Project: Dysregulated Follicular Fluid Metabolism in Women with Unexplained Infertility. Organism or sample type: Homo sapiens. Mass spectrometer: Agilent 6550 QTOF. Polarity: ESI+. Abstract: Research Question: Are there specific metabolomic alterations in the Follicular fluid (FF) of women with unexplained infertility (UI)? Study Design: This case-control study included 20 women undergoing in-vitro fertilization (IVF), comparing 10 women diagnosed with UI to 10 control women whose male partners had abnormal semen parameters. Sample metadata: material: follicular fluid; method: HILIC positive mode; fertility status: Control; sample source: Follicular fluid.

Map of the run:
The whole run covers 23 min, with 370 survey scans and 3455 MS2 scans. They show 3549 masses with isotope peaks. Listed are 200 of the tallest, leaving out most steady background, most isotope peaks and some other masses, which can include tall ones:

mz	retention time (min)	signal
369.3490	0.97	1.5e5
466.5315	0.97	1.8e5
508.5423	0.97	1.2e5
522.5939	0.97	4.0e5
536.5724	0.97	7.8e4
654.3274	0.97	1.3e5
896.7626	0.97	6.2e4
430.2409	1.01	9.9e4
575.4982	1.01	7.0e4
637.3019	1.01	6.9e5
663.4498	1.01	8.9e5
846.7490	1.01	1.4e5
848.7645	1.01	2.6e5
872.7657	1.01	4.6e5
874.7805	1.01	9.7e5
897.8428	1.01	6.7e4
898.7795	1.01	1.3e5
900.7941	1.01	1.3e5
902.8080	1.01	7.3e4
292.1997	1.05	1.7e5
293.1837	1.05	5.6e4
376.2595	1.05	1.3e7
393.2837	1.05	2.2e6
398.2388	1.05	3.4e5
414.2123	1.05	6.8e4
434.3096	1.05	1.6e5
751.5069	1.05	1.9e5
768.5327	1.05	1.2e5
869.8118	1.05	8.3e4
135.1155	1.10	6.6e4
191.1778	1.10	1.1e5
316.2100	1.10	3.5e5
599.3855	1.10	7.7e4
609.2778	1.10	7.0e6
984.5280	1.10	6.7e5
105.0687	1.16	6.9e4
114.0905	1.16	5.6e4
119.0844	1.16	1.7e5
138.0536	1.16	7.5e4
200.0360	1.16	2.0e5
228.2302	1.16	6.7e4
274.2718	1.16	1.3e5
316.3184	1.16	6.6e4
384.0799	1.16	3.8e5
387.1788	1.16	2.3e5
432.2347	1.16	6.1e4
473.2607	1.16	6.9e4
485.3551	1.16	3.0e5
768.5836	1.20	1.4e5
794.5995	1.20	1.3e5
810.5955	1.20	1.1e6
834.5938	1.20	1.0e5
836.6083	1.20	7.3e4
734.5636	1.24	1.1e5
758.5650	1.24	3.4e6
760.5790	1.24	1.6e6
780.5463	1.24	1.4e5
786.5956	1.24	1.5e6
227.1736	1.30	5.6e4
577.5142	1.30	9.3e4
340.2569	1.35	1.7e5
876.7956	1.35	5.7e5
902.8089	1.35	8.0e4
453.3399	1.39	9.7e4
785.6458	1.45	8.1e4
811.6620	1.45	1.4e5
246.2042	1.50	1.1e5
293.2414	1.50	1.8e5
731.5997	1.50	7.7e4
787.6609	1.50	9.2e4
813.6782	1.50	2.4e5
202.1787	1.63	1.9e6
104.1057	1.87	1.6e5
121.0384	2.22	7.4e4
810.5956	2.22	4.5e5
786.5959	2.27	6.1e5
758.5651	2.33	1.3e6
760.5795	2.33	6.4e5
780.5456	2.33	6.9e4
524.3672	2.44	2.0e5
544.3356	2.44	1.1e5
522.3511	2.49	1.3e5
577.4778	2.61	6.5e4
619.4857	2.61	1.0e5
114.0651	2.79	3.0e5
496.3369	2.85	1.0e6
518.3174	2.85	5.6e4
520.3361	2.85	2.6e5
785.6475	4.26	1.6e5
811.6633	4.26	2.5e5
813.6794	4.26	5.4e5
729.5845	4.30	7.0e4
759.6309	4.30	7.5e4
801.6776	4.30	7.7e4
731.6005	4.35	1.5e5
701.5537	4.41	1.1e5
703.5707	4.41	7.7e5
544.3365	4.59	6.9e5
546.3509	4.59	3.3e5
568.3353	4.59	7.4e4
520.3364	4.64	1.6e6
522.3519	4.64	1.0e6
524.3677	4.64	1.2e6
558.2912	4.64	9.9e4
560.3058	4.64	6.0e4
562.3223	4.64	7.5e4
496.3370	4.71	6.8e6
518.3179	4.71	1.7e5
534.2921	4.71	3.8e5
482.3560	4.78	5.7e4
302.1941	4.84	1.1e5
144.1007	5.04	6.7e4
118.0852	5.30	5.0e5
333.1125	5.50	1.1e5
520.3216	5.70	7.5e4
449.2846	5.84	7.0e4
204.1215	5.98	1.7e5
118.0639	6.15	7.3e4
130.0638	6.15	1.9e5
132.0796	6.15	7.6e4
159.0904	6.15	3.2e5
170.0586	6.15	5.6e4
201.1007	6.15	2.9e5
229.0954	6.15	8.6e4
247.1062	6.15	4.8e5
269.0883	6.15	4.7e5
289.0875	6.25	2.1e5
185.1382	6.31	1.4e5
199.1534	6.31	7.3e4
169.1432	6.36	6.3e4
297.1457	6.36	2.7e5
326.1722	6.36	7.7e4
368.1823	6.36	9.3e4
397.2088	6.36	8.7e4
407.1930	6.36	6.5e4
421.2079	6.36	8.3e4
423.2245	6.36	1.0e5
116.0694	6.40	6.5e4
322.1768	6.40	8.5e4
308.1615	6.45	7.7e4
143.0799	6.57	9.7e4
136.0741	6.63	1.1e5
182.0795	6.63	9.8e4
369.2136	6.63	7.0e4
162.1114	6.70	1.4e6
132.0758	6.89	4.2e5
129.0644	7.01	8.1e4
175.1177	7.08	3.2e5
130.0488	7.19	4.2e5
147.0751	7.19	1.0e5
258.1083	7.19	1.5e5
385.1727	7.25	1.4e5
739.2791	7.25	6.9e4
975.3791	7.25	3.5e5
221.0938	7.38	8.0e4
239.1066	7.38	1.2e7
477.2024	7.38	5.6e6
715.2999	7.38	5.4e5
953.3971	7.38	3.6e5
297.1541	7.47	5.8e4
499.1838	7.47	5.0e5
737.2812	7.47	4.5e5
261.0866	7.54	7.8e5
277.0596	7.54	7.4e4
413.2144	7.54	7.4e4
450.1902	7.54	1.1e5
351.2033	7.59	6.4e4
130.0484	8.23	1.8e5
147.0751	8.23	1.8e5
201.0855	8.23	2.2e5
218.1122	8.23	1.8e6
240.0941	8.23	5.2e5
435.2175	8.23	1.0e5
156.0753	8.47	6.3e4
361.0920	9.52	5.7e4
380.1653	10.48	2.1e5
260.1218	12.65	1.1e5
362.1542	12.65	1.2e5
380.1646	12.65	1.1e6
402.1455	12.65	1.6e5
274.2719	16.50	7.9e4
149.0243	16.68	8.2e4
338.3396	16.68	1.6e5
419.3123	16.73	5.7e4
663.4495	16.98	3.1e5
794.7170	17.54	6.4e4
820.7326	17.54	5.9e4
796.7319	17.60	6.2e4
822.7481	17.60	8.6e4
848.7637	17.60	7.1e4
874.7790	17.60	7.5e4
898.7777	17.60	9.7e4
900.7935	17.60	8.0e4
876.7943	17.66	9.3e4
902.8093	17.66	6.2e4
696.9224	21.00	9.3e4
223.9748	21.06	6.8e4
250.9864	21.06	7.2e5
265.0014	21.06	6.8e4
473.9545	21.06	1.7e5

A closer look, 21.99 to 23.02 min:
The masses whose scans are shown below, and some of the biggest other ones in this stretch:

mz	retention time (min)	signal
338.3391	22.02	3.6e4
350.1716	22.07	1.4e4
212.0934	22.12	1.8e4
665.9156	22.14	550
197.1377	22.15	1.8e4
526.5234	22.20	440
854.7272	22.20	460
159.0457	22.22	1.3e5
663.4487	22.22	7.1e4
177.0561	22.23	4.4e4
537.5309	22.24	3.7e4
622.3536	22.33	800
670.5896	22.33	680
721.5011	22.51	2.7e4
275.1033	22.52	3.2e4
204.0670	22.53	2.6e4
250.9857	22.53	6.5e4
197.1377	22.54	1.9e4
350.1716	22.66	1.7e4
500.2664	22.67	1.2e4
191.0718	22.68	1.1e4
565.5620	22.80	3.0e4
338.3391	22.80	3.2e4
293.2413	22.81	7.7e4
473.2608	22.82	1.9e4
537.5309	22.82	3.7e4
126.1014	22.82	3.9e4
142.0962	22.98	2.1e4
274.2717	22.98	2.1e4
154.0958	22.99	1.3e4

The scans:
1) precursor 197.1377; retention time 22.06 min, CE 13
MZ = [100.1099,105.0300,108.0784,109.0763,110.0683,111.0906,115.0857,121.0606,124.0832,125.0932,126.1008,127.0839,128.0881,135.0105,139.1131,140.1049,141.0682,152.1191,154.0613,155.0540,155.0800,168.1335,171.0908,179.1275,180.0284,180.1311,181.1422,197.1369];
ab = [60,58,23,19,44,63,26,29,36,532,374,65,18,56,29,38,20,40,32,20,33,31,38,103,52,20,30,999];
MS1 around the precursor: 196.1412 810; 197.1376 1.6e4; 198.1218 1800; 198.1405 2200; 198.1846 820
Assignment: Mass differences fit H2O to 179.1275. Low-mass fragments fit 126.1008 C6H12N3+, 111.0906 C6H11N2+. Ranked ion formulas (unconfirmed): C9H17N4O+, score 0.34. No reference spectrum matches.

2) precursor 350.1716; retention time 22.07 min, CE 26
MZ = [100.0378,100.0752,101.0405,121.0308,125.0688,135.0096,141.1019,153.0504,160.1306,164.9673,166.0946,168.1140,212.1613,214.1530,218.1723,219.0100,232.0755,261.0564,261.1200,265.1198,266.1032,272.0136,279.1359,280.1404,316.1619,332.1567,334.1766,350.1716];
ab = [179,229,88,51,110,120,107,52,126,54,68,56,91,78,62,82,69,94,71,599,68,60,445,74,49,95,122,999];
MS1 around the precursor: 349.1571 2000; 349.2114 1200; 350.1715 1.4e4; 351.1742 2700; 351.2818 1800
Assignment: Low-mass fragments fit 100.0378 C4H6NO2+. No formula scored well. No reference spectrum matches.

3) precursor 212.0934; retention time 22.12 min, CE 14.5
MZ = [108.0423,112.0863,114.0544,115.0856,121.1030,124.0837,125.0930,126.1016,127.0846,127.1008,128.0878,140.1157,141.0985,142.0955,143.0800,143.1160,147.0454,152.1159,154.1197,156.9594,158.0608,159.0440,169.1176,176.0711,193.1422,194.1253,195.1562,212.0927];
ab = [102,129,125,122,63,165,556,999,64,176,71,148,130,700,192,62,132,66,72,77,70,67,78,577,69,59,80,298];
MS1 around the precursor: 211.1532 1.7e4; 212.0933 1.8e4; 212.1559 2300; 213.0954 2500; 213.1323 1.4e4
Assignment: Mass differences fit 2 H2O to 176.0711. Low-mass fragments fit 126.1016 C6H12N3+. No formula scored well. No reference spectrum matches.

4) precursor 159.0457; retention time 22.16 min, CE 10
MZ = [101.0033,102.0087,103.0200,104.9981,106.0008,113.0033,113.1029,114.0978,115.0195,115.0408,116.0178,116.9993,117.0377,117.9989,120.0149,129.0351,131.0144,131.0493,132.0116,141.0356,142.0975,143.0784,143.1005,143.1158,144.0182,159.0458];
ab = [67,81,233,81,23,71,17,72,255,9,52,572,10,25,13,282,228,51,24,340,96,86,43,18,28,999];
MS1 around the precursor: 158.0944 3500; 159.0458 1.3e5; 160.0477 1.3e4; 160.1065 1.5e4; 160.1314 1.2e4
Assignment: Mass differences fit H2O to 141.0356, C2H4 to 131.0144, CH2O to 129.0351, C3H6 to 116.9993. No formula scored well. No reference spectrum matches.

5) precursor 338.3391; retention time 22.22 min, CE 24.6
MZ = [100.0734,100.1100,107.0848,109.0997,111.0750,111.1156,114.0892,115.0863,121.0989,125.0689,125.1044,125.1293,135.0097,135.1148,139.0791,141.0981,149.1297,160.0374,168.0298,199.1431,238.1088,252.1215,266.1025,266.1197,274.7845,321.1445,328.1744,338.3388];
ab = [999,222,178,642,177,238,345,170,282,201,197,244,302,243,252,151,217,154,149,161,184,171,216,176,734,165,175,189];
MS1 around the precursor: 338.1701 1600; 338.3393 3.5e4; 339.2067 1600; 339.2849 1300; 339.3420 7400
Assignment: The ion is C22H44NO+. This scan alone may not settle the call. Some main peaks are unassigned, so the spectrum may be mixed.

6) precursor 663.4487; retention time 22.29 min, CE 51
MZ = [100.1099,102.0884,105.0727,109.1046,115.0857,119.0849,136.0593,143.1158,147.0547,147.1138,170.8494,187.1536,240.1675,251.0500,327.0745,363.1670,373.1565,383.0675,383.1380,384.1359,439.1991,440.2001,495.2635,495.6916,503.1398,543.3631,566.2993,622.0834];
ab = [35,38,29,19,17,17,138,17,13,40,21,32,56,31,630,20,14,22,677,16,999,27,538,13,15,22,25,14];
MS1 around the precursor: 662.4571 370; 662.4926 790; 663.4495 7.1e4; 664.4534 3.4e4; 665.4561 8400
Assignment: The ion is C42H64O4P+. This scan alone may not settle the call. Confidence 0.95.
Peak assignments:
- 439.1991 = C26H32O4P+
- 327.0745 = C18H16O4P+

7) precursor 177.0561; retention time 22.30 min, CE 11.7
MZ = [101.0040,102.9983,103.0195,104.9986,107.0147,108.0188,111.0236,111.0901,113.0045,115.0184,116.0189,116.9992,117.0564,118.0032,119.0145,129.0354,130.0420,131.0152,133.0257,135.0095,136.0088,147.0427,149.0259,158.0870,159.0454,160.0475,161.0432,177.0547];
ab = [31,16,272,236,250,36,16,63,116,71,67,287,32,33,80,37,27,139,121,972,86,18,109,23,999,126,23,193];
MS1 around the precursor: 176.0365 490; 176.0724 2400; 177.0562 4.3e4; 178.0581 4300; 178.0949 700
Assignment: Likely aluminium adduct ion: AlC5H12NO4+. Confidence 0.73.

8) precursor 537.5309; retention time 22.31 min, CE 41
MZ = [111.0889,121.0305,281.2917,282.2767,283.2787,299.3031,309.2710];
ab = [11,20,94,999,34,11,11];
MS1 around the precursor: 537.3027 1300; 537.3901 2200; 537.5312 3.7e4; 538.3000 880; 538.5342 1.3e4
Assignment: [M+H]+ of C34H68N2O2; a weak lead is N-[2-(hexadecanoylamino)ethyl]hexadecanamide, CCCCCCCCCCCCCCCC(=O)NCCNC(=O)CCCCCCCCCCCCCCC or something close to it. Confidence 0.67. Class: Fatty Acyls.
Peak assignments:
- 282.2767 = C18H36NO+
- 281.2917 = C18H37N2+

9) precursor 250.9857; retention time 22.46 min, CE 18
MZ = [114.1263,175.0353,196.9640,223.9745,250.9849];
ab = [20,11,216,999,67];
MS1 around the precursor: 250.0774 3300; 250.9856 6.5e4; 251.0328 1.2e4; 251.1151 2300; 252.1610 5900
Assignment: Reads as inorganic or metal-containing ion. This scan alone may not settle the call. Confidence 0.78.

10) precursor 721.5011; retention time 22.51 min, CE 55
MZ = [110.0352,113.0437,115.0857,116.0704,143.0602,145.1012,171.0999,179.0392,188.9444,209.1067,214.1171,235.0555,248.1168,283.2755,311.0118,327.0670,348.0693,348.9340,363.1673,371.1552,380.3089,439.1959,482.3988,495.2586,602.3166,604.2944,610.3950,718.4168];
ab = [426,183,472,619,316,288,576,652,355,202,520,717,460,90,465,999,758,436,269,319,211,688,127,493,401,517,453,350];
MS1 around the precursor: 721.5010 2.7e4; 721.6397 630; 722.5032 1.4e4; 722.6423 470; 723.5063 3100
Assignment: Low-mass fragments fit 171.0999 C9H15O3+, 115.0857 C5H11N2O+. No formula scored well. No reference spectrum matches.

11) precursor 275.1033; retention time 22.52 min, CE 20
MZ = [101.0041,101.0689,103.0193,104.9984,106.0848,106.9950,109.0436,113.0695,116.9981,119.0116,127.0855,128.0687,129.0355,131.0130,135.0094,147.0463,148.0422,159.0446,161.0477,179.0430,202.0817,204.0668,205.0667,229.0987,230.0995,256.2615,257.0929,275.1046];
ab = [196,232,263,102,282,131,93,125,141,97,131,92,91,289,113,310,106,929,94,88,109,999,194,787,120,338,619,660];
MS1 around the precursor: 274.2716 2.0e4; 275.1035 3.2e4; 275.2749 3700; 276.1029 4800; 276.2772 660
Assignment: Mass differences fit H2O to 257.0929. Low-mass fragments fit 128.0687 C6H10NO2+, 127.0855 C6H11N2O+, 113.0695 C5H9N2O+, 106.0848 C4H12NO2+. No formula scored well. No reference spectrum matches.

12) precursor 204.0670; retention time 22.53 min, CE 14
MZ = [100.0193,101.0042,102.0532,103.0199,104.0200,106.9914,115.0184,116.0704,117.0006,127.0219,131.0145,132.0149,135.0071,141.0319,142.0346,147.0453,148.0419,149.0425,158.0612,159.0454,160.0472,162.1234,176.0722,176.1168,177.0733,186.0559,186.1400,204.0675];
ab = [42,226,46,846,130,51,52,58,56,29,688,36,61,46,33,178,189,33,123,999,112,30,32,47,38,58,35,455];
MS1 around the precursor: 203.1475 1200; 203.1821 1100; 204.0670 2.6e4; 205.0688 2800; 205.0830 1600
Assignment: Mass differences fit CH3NO to 159.0454, CH2O2 to 158.0612. Ranked ion formulas (unconfirmed): C8H14NO3S+, score 0.92. Under C8H14NO3S+: assigned product ions: 186.0559 C8H12NO2S+, 159.0454 C7H11O2S+, 158.0612 C7H12NOS+, 148.0419 C5H10NO2S+, 147.0453 C6H11O2S+, 131.0145 C5H7O2S+, 103.0199 C4H7OS+, 102.0532 C4H8NO2+, 101.0042 C4H5OS+. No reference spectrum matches.

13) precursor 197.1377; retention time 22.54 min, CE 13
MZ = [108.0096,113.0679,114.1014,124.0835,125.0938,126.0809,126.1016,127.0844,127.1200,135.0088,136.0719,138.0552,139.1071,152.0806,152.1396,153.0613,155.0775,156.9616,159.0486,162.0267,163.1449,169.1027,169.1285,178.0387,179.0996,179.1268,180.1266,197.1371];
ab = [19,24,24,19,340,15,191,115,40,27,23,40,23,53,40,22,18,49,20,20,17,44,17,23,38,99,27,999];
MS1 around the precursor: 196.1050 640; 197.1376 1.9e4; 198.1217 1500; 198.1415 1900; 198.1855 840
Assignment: Mass differences fit H2O to 179.1268, C2H7N to 152.0806. Low-mass fragments fit 114.1014 C5H12N3+. No formula scored well. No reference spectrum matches.

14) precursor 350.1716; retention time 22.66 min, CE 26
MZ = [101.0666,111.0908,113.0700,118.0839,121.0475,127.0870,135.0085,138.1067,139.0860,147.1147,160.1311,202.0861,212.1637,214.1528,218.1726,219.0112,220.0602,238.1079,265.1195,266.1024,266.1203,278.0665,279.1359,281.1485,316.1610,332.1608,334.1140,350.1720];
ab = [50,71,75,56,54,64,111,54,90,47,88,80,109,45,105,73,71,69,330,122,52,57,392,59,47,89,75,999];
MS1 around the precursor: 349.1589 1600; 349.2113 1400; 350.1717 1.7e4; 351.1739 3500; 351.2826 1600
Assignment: Mass differences fit H2O to 332.1608. Low-mass fragments fit 160.1311 C8H18NO2+, 113.0700 C5H9N2O+, 111.0908 C6H11N2+. No formula scored well. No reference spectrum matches.

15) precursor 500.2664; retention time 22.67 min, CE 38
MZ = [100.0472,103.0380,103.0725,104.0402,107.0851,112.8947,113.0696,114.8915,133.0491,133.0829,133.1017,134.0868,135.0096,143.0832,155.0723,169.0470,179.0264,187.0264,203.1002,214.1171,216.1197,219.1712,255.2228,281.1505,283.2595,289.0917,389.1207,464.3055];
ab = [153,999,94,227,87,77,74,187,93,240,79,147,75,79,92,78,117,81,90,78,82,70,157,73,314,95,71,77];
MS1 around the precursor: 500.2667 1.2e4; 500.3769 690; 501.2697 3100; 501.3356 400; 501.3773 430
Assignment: Low-mass fragments fit 133.0491 C6H5N4+, 113.0696 C5H9N2O+, 103.0380 C4H7O3+. No formula scored well. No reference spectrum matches.

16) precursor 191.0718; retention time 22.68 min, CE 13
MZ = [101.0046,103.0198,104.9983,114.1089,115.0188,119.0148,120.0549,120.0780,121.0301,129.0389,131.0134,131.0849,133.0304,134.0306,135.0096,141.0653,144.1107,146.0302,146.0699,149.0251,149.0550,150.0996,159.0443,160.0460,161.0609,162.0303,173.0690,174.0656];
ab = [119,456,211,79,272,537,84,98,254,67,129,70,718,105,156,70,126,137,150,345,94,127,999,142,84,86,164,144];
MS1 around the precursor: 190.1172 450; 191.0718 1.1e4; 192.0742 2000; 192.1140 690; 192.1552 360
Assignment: Mass differences fit CH4O to 159.0443, C3H6 to 149.0251, C4H8 to 135.0096. No formula scored well. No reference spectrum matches.

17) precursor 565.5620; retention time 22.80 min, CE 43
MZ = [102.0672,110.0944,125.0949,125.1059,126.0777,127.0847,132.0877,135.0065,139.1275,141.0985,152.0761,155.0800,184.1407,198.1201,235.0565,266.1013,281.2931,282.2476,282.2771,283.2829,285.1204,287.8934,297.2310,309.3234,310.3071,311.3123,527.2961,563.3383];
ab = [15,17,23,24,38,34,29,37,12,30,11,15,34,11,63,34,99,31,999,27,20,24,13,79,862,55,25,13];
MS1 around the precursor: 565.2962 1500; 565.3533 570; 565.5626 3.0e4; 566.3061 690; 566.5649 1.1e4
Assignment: The ion is C36H73N2O2+.

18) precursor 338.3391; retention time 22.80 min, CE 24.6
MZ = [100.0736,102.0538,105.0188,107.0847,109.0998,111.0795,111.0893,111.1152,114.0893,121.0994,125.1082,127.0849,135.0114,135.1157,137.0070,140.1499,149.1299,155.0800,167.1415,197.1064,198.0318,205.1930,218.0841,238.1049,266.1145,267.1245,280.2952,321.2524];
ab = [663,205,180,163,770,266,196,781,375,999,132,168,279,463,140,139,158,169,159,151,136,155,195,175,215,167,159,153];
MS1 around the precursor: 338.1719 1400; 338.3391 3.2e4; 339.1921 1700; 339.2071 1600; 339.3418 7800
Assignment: Ion formula probably C22H44NO+.

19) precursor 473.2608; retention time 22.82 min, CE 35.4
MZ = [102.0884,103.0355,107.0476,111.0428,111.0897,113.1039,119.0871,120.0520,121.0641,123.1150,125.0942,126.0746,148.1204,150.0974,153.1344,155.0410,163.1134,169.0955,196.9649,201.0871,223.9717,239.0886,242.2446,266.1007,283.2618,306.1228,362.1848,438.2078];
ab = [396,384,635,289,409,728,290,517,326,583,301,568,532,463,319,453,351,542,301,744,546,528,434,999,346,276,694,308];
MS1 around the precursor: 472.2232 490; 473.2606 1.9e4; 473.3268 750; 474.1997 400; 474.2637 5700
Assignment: Low-mass fragments fit 169.0955 C8H13N2O2+, 123.1150 C9H15+, 111.0428 C6H7O2+, 107.0476 C7H7O+. No formula scored well. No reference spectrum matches.

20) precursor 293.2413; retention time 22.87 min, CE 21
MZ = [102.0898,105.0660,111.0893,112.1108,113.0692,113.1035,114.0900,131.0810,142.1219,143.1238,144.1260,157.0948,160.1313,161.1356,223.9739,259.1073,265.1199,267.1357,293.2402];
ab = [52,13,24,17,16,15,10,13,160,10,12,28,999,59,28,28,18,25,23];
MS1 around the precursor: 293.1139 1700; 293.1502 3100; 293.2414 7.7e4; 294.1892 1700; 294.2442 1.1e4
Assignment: [M+H]+ of C14H32N2O4; best candidate, uncertain: Edetol, CC(O)CN(CCN(CC(C)O)CC(C)O)CC(C)O. The call may need more than this one scan. Confidence 0.62.
Structure candidates for C14H32N2O4 [M+H]+, most likely first:
- Edetol, CC(O)CN(CCN(CC(C)O)CC(C)O)CC(C)O: 0.62
- other: 0.38
Peak assignments:
- 293.2402 = C14H33N2O4+ (precursor)
- 160.1313 = C8H18NO2+
- 142.1219 = C8H16NO+
- 102.0898 = C5H12NO+

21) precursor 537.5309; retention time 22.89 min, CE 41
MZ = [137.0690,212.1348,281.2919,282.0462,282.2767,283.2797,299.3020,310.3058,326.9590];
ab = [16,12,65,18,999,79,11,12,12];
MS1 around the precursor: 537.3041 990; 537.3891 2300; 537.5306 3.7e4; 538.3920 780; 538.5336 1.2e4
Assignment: [M+H]+ of C34H68N2O2; a weak lead is N-[2-(hexadecanoylamino)ethyl]hexadecanamide, CCCCCCCCCCCCCCCC(=O)NCCNC(=O)CCCCCCCCCCCCCCC or something close to it. Confidence 0.67.
Peak assignments:
- 282.2767 = C18H36NO+
- 281.2919 = C18H37N2+

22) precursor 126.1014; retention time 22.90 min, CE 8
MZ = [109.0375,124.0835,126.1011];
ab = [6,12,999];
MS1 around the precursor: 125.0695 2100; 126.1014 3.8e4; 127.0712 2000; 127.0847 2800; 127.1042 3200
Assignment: Ion formula probably C6H12N3+. This scan alone may not settle the call.

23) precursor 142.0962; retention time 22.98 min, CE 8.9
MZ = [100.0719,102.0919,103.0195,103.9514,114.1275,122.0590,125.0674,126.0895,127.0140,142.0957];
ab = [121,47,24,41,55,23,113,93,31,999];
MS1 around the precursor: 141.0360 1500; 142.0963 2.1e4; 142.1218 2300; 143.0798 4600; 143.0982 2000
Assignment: No formula scored well. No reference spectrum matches.

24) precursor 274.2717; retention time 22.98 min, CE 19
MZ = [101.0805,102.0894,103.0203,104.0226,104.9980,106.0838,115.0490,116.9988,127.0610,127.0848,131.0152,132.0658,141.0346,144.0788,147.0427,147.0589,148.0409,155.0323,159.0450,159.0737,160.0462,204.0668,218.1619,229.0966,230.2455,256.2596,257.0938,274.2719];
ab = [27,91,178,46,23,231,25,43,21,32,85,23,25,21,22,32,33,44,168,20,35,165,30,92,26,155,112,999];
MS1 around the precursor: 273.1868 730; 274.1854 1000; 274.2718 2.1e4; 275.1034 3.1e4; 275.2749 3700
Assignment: Ion C16H36NO2+, likely [M+H]+ of C16H35NO2; structure open.

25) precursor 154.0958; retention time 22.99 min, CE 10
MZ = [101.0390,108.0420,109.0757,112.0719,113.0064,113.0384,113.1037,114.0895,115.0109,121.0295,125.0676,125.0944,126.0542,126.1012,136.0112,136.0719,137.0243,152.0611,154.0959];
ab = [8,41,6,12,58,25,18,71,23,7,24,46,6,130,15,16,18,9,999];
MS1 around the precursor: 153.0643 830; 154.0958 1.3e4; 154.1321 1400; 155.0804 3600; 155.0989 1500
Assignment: Mass differences fit CO to 126.1012. Low-mass fragments fit 126.1012 C6H12N3+, 125.0944 C8H13O+. No formula scored well. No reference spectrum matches.

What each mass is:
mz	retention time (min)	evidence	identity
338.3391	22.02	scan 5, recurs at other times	probably C22H44NO+ (the spectrum may be mixed) (perhaps background, or a peak's tail)
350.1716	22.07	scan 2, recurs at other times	unassigned (perhaps background, or a peak's tail)
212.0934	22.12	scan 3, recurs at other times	unassigned (perhaps background, or a peak's tail)
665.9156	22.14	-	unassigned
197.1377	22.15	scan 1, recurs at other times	unassigned (perhaps background, or a peak's tail)
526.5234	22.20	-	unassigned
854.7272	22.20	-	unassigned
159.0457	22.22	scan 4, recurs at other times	unassigned (perhaps background, or a peak's tail)
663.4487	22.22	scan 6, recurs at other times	probably C42H64O4P+ (perhaps background, or a peak's tail)
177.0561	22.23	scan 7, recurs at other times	probably an aluminium adduct ion (perhaps background, or a peak's tail)
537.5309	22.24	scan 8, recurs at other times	tentatively N-[2-(hexadecanoylamino)ethyl]hexadecanamide or an isomer, C34H68N2O2 [M+H]+, usually a lab contaminant (perhaps background, or a peak's tail)
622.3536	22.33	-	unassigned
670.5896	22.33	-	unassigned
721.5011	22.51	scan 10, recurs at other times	unassigned (perhaps background, or a peak's tail)
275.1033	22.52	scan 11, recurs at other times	unassigned (perhaps background, or a peak's tail)
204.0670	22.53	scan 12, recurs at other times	unassigned (perhaps background, or a peak's tail)
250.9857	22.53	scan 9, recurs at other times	probably an inorganic or metal-containing ion (perhaps background, or a peak's tail)
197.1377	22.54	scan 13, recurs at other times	unassigned (perhaps background, or a peak's tail)
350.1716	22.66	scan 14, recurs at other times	unassigned (perhaps background, or a peak's tail)
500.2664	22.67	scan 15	unassigned
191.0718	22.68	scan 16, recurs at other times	unassigned (perhaps background, or a peak's tail)
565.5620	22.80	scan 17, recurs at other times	probably C36H73N2O2+ (perhaps background, or a peak's tail)
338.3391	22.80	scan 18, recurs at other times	tentatively C22H44NO+ (perhaps background, or a peak's tail)
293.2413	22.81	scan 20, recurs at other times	tentatively Edetol, C14H32N2O4 [M+H]+, usually a lab contaminant (perhaps background, or a peak's tail)
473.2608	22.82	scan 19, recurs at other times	unassigned (perhaps background, or a peak's tail)
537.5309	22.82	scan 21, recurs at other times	tentatively N-[2-(hexadecanoylamino)ethyl]hexadecanamide or an isomer, C34H68N2O2 [M+H]+, usually a lab contaminant (perhaps background, or a peak's tail)
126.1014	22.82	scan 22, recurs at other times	tentatively C6H12N3+ (perhaps background, or a peak's tail)
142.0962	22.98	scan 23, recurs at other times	unassigned (perhaps background, or a peak's tail)
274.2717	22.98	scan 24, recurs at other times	probably C16H35NO2 [M+H]+ (perhaps background, or a peak's tail)
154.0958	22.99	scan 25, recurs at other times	unassigned (perhaps background, or a peak's tail)